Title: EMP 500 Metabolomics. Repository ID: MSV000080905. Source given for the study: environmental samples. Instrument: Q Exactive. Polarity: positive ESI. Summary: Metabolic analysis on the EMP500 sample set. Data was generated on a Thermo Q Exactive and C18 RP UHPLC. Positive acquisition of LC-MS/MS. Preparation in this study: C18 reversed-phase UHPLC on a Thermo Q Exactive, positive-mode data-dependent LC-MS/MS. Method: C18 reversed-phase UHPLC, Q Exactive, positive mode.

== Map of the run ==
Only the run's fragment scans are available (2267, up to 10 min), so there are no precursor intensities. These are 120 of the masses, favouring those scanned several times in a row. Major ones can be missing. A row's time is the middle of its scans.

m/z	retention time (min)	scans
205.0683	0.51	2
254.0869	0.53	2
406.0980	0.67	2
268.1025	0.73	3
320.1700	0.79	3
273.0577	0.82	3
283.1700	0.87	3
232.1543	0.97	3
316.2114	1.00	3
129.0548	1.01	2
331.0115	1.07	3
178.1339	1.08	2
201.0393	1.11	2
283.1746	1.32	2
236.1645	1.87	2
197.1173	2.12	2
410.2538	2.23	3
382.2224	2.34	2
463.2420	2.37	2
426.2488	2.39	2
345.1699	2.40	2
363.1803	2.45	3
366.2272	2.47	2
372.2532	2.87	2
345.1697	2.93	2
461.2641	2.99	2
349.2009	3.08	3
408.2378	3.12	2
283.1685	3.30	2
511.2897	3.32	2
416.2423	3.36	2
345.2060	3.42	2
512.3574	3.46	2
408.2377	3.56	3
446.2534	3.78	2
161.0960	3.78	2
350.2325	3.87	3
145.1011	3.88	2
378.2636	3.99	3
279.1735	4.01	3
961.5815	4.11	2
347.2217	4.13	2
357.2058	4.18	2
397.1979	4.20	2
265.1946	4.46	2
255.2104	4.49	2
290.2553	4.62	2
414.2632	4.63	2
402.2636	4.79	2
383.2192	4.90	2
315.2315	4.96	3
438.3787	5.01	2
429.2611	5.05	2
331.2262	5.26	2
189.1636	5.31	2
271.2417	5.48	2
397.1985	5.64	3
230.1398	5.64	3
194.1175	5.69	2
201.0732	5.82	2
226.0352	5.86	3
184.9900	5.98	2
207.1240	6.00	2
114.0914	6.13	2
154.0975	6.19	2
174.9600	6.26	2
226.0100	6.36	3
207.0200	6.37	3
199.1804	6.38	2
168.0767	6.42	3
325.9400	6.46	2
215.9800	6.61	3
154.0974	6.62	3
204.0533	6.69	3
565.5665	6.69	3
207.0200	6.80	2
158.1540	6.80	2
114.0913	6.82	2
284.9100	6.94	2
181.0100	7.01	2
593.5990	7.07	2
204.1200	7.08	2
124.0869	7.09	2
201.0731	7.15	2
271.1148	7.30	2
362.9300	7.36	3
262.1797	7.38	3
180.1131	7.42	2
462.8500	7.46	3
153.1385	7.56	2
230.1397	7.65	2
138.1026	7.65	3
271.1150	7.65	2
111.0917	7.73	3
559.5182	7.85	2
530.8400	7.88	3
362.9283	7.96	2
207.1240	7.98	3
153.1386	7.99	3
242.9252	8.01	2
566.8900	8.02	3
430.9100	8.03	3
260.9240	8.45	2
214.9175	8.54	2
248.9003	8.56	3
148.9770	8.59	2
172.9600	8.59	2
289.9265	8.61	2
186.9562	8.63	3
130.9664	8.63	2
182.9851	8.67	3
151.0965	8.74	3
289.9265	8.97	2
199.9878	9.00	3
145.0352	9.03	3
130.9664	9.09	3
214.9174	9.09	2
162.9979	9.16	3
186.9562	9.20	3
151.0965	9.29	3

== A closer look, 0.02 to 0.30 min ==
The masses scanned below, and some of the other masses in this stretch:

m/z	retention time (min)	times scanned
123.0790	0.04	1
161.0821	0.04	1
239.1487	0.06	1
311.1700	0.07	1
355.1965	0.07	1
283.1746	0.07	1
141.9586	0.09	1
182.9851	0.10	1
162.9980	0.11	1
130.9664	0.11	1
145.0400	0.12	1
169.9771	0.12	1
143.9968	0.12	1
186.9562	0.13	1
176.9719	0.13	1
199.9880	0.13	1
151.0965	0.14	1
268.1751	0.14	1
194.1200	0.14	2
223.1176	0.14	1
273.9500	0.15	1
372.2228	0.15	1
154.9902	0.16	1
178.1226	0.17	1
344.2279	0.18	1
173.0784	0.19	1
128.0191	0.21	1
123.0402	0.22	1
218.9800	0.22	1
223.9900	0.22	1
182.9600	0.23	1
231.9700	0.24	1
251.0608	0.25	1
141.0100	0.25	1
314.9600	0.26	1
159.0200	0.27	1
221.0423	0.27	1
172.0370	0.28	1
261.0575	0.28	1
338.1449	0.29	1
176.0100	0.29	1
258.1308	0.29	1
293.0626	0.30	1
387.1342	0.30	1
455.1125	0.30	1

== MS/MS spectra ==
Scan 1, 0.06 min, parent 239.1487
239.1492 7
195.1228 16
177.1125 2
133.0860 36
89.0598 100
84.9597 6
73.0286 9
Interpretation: The ion is C10H23O6+. May be an in-source fragment. (p = 1.00).
Peak assignments:
- 73.0286: C3H5O2+
- 89.0598: C4H9O2+
- 133.0860: C6H13O3+
- 195.1228: C8H19O5+ (loss of C2H4O)
- 239.1492: C10H23O6+ (precursor)

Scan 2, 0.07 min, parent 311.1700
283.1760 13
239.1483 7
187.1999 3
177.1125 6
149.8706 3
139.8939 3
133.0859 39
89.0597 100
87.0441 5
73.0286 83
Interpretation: Ion C13H27O8+, likely [M+H]+ of C13H26O8; structure open. (p = 0.98).
Peak assignments:
- 73.0286: C3H5O2+
- 87.0441: C4H7O2+
- 89.0597: C4H9O2+
- 133.0859: C6H13O3+
- 177.1125: C8H17O4+
- 239.1483: C10H23O6+ (loss of C3H4O2)
- 283.1760: C12H27O7+ (loss of CO)
Structure candidates for C13H26O8 [M+H]+, most likely first:
- 58% O=COCCOCCOCCOCCOCCOCCO
- 3% O=C(O)CCOCCOCCOCCOCCOCCO
- 39% other

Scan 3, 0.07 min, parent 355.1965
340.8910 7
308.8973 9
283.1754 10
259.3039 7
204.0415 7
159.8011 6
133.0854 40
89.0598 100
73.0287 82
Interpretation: Ion C15H31O9+, likely [M+H]+ of C15H30O9; structure open. (p = 0.97). Class: Carboxylic acids and derivatives.
Peak assignments:
- 73.0287: C3H5O2+
- 89.0598: C4H9O2+
- 133.0854: C6H13O3+
- 283.1754: C12H27O7+ (loss of C3H4O2)
Structure candidates for C15H30O9 [M+H]+, most likely first:
- 22% O=COCCOCCOCCOCCOCCOCCOCCO (in silico)
- 78% other

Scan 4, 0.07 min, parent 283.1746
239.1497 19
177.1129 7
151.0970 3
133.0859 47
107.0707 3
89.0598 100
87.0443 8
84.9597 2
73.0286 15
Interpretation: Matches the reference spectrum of Hexaethylene glycol. Formula C12H26O7, ion [M+H]+, structure OCCOCCOCCOCCOCCOCCO.
Peak assignments:
- 87.0443: C4H7O2+
- 89.0598: C4H9O2+ (*CCOCCO)
- 133.0859: C6H13O3+ (*CCOCCOCCO)
- 151.0970: C6H15O4+ (*OCCOCCOCCO)
- 177.1129: C8H17O4+ (*CCOCCOCCOCCO)
- 239.1497: C10H23O6+ (loss of C2H4O)

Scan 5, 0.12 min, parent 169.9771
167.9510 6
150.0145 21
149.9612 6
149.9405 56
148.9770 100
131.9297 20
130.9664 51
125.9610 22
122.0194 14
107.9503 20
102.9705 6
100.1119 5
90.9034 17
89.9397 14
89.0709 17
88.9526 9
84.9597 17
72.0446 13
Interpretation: Likely inorganic or metal-containing ion. (p = 0.80)

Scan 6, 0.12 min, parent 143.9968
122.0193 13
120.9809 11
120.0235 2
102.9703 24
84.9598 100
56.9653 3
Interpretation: Likely inorganic or metal-containing ion. (p = 0.80)

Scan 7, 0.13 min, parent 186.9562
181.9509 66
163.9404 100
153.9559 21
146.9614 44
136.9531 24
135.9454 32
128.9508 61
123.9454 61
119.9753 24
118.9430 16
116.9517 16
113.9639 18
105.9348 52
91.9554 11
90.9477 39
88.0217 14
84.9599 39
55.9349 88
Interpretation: Likely inorganic or metal-containing ion. (p = 0.80)

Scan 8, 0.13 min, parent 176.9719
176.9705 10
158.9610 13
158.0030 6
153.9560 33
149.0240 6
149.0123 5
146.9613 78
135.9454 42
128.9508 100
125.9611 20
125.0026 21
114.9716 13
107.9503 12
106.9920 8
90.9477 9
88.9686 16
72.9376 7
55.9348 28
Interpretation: Likely inorganic or metal-containing ion. (p = 0.80)

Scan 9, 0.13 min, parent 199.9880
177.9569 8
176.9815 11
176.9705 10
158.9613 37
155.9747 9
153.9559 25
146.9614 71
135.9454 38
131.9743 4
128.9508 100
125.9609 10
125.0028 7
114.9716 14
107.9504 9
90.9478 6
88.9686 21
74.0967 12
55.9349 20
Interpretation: Likely inorganic or metal-containing ion. (p = 0.80)

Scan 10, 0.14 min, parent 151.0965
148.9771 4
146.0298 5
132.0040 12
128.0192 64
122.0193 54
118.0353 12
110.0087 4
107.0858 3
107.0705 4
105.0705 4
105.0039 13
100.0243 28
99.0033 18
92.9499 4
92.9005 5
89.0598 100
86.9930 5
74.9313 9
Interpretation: Ion C6H15O4+, likely [M+H]+ of C6H14O4; structure open. Some main peaks are unassigned, so the spectrum may be mixed.

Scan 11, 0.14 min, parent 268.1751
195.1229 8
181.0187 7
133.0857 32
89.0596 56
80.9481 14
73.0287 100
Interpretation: Ion C11H26NO6+, likely [M+NH4]+ of C11H22O6; structure open. (p = 0.98).
Peak assignments:
- 73.0287: C3H5O2+
- 89.0596: C4H9O2+
- 133.0857: C6H13O3+
- 195.1229: C8H19O5+ (loss of C3H7NO)
Structure candidates for C11H22O6 [M+NH4]+, most likely first:
- 10% CCOCCOCCOCCOCCOC=O (in silico)
- 9% 3-[2-[2-[2-(2-hydroxyethoxy)ethoxy]ethoxy]ethoxy]propanal, O=CCCOCCOCCOCCOCCO
- 4% 2-[2-[2-[2-(oxiran-2-ylmethoxy)ethoxy]ethoxy]ethoxy]ethanol, OCCOCCOCCOCCOCC1CO1
- 77% other

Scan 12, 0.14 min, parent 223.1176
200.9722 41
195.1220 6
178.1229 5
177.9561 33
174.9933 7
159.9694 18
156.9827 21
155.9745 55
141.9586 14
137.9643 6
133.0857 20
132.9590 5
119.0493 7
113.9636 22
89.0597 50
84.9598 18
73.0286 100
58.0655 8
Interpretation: Ion C9H19O6+, likely [M+H]+ of C9H18O6; structure open. Some main peaks are unassigned, so the spectrum may be mixed.

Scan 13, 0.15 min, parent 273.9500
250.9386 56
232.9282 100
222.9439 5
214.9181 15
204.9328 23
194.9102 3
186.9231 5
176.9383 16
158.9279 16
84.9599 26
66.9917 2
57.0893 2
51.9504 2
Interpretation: Likely inorganic or metal-containing ion. (p = 0.80)

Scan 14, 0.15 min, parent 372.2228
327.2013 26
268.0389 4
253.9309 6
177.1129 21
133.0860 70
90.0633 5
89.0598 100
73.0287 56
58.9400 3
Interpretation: Comes out with scan 3, and together they fit one molecule, C15H30O9, as [M+H]+ there and [M+NH4]+ here. That would make the ion C15H34NO9+.
Peak assignments:
- 73.0287: C3H5O2+
- 89.0598: C4H9O2+
- 133.0860: C6H13O3+
- 177.1129: C8H17O4+
- 327.2013: C14H31O8+ (loss of CH3NO)
Structure candidates for C15H30O9 [M+NH4]+, most likely first:
- 22% O=COCCOCCOCCOCCOCCOCCOCCO (in silico)
- 5% O=C(O)CCOCCOCCOCCOCCOCCOCCO
- 73% other

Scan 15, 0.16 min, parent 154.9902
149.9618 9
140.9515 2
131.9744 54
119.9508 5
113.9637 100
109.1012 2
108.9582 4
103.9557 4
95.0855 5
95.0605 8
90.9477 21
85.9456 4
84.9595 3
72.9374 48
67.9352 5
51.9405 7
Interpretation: Likely inorganic or metal-containing ion. (p = 0.80)

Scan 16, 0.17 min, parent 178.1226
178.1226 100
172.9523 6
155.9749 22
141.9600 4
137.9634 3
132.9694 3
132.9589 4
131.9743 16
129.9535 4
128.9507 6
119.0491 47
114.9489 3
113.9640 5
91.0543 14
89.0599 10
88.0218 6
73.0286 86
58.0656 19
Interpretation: The ion is C11H16NO+.

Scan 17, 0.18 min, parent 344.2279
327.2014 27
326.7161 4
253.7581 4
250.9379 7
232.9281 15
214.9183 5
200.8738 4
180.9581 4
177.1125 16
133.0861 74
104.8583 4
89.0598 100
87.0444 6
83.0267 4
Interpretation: [M+NH4]+ of C14H30O8: heptaethylene glycol, OCCOCCOCCOCCOCCOCCOCCO. (p = 0.94).
Peak assignments:
- 87.0444: C4H7O2+
- 89.0598: C4H9O2+ (*CCOCCO)
- 133.0861: C6H13O3+ (*CCOCCOCCO)
- 177.1125: C8H17O4+ (*CCOCCOCCOCCO)
- 327.2014: C14H31O8+ (loss of NH3)
Structure candidates for C14H30O8 [M+NH4]+, most likely first:
- 94% heptaethylene glycol, OCCOCCOCCOCCOCCOCCOCCO
- 6% other

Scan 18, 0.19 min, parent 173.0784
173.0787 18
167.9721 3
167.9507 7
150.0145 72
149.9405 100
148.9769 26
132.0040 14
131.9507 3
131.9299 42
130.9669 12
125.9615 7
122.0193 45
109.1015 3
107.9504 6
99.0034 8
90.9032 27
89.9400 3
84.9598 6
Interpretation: Tentative composition C6H14NaO4+. This scan alone may not settle the call. Some main peaks are unassigned, so the spectrum may be mixed.

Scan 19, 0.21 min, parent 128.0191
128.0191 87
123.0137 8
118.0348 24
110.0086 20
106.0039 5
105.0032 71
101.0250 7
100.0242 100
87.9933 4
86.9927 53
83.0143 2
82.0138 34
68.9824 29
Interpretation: Probably not a sample metabolite as such: magnesium adduct ion, MgC3H6NO3+. (p = 0.73)

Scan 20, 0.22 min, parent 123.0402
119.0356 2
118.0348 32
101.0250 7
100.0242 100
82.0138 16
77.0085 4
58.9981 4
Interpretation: Probably not a sample metabolite as such: magnesium adduct ion, MgC4H7N2O+. (p = 0.89)

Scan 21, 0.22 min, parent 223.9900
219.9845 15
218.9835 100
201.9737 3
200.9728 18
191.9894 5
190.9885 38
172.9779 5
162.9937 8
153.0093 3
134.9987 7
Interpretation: Likely metal adduct ion. (p = 0.58)

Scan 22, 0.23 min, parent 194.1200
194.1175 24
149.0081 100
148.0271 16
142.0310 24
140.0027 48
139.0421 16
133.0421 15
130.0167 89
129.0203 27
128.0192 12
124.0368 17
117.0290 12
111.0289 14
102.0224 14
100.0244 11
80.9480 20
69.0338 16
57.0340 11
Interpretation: Tentative composition C11H16NO2+. Some main peaks are unassigned, so the spectrum may be mixed.

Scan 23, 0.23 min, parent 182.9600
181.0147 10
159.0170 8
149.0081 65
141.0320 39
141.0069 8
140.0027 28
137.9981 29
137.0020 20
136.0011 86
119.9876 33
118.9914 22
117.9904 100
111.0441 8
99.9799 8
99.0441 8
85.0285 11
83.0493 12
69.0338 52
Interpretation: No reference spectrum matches. Formula: undetermined.

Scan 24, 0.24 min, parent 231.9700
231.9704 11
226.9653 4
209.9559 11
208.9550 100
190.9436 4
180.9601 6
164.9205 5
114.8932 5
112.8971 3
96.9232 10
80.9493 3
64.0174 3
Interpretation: Likely inorganic or metal-containing ion. (p = 0.80)

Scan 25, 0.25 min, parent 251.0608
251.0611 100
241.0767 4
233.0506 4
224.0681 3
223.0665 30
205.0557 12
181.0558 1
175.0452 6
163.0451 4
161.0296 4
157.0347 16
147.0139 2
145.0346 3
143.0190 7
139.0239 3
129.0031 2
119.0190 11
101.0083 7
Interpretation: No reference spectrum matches. Formula: undetermined. Precursor loses H2O to 233.0506, CO to 223.0665, CH2O2 to 205.0557, C5H8O4 to 119.0190.

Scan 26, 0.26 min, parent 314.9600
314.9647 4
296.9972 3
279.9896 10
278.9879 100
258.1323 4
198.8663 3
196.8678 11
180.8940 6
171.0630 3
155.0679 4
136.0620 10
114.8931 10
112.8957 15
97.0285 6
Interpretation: Likely inorganic or metal-containing ion. (p = 0.65)

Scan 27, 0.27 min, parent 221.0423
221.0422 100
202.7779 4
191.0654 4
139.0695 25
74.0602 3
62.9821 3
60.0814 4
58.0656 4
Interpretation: The ion is C6H14KO6+. This ion alone may not settle the call.

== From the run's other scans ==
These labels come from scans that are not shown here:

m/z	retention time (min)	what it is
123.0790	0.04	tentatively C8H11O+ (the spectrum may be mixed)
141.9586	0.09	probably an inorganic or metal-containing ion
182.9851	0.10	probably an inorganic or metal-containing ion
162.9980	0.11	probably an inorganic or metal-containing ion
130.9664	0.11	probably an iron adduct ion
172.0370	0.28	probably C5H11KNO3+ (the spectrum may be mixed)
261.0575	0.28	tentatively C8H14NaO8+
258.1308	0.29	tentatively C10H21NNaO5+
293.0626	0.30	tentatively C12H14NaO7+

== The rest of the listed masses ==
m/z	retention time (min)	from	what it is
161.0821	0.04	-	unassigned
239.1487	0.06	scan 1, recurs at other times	C10H23O6+ (perhaps background, or a peak's tail)
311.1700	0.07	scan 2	probably C13H26O8 [M+H]+
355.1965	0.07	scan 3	probably C15H30O9 [M+H]+
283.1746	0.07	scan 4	putatively Hexaethylene glycol, C12H26O7 [M+H]+, usually a lab contaminant
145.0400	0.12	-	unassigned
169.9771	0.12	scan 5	probably an inorganic or metal-containing ion
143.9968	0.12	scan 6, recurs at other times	probably an inorganic or metal-containing ion (perhaps background, or a peak's tail)
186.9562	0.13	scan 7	probably an inorganic or metal-containing ion
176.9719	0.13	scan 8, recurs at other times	probably an inorganic or metal-containing ion (perhaps background, or a peak's tail)
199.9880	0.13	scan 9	probably an inorganic or metal-containing ion
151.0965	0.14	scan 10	probably C6H14O4 [M+H]+ (the spectrum may be mixed)
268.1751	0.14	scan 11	probably C11H22O6 [M+NH4]+
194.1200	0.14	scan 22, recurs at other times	tentatively C11H16NO2+ (the spectrum may be mixed) (perhaps background, or a peak's tail)
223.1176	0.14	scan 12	probably C9H18O6 [M+H]+ (the spectrum may be mixed)
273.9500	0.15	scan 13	probably an inorganic or metal-containing ion
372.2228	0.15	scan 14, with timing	probably [M+NH4]+ of the molecule that gives 355.1965 (C15H30O9)
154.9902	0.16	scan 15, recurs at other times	probably an inorganic or metal-containing ion (perhaps background, or a peak's tail)
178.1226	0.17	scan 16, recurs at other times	probably C11H16NO+ (perhaps background, or a peak's tail)
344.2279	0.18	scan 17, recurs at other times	heptaethylene glycol, C14H30O8 [M+NH4]+, usually a lab contaminant (perhaps background, or a peak's tail)
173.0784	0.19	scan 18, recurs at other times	tentatively C6H14NaO4+ (the spectrum may be mixed) (perhaps background, or a peak's tail)
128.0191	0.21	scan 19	probably a magnesium adduct ion
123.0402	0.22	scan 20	probably a magnesium adduct ion
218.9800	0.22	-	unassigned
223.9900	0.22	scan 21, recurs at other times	probably a metal adduct ion (perhaps background, or a peak's tail)
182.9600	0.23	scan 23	unassigned
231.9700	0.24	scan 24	probably an inorganic or metal-containing ion
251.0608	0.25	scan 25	unassigned
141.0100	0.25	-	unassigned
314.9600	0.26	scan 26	probably an inorganic or metal-containing ion
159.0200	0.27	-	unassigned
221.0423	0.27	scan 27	probably C6H14KO6+
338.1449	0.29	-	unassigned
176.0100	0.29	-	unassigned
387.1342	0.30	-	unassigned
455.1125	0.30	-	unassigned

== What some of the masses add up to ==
- At 0.07 min, 2 masses probably come from one molecule, C15H30O9: 355.1965 [M+H]+ and 372.2228 [M+NH4]+.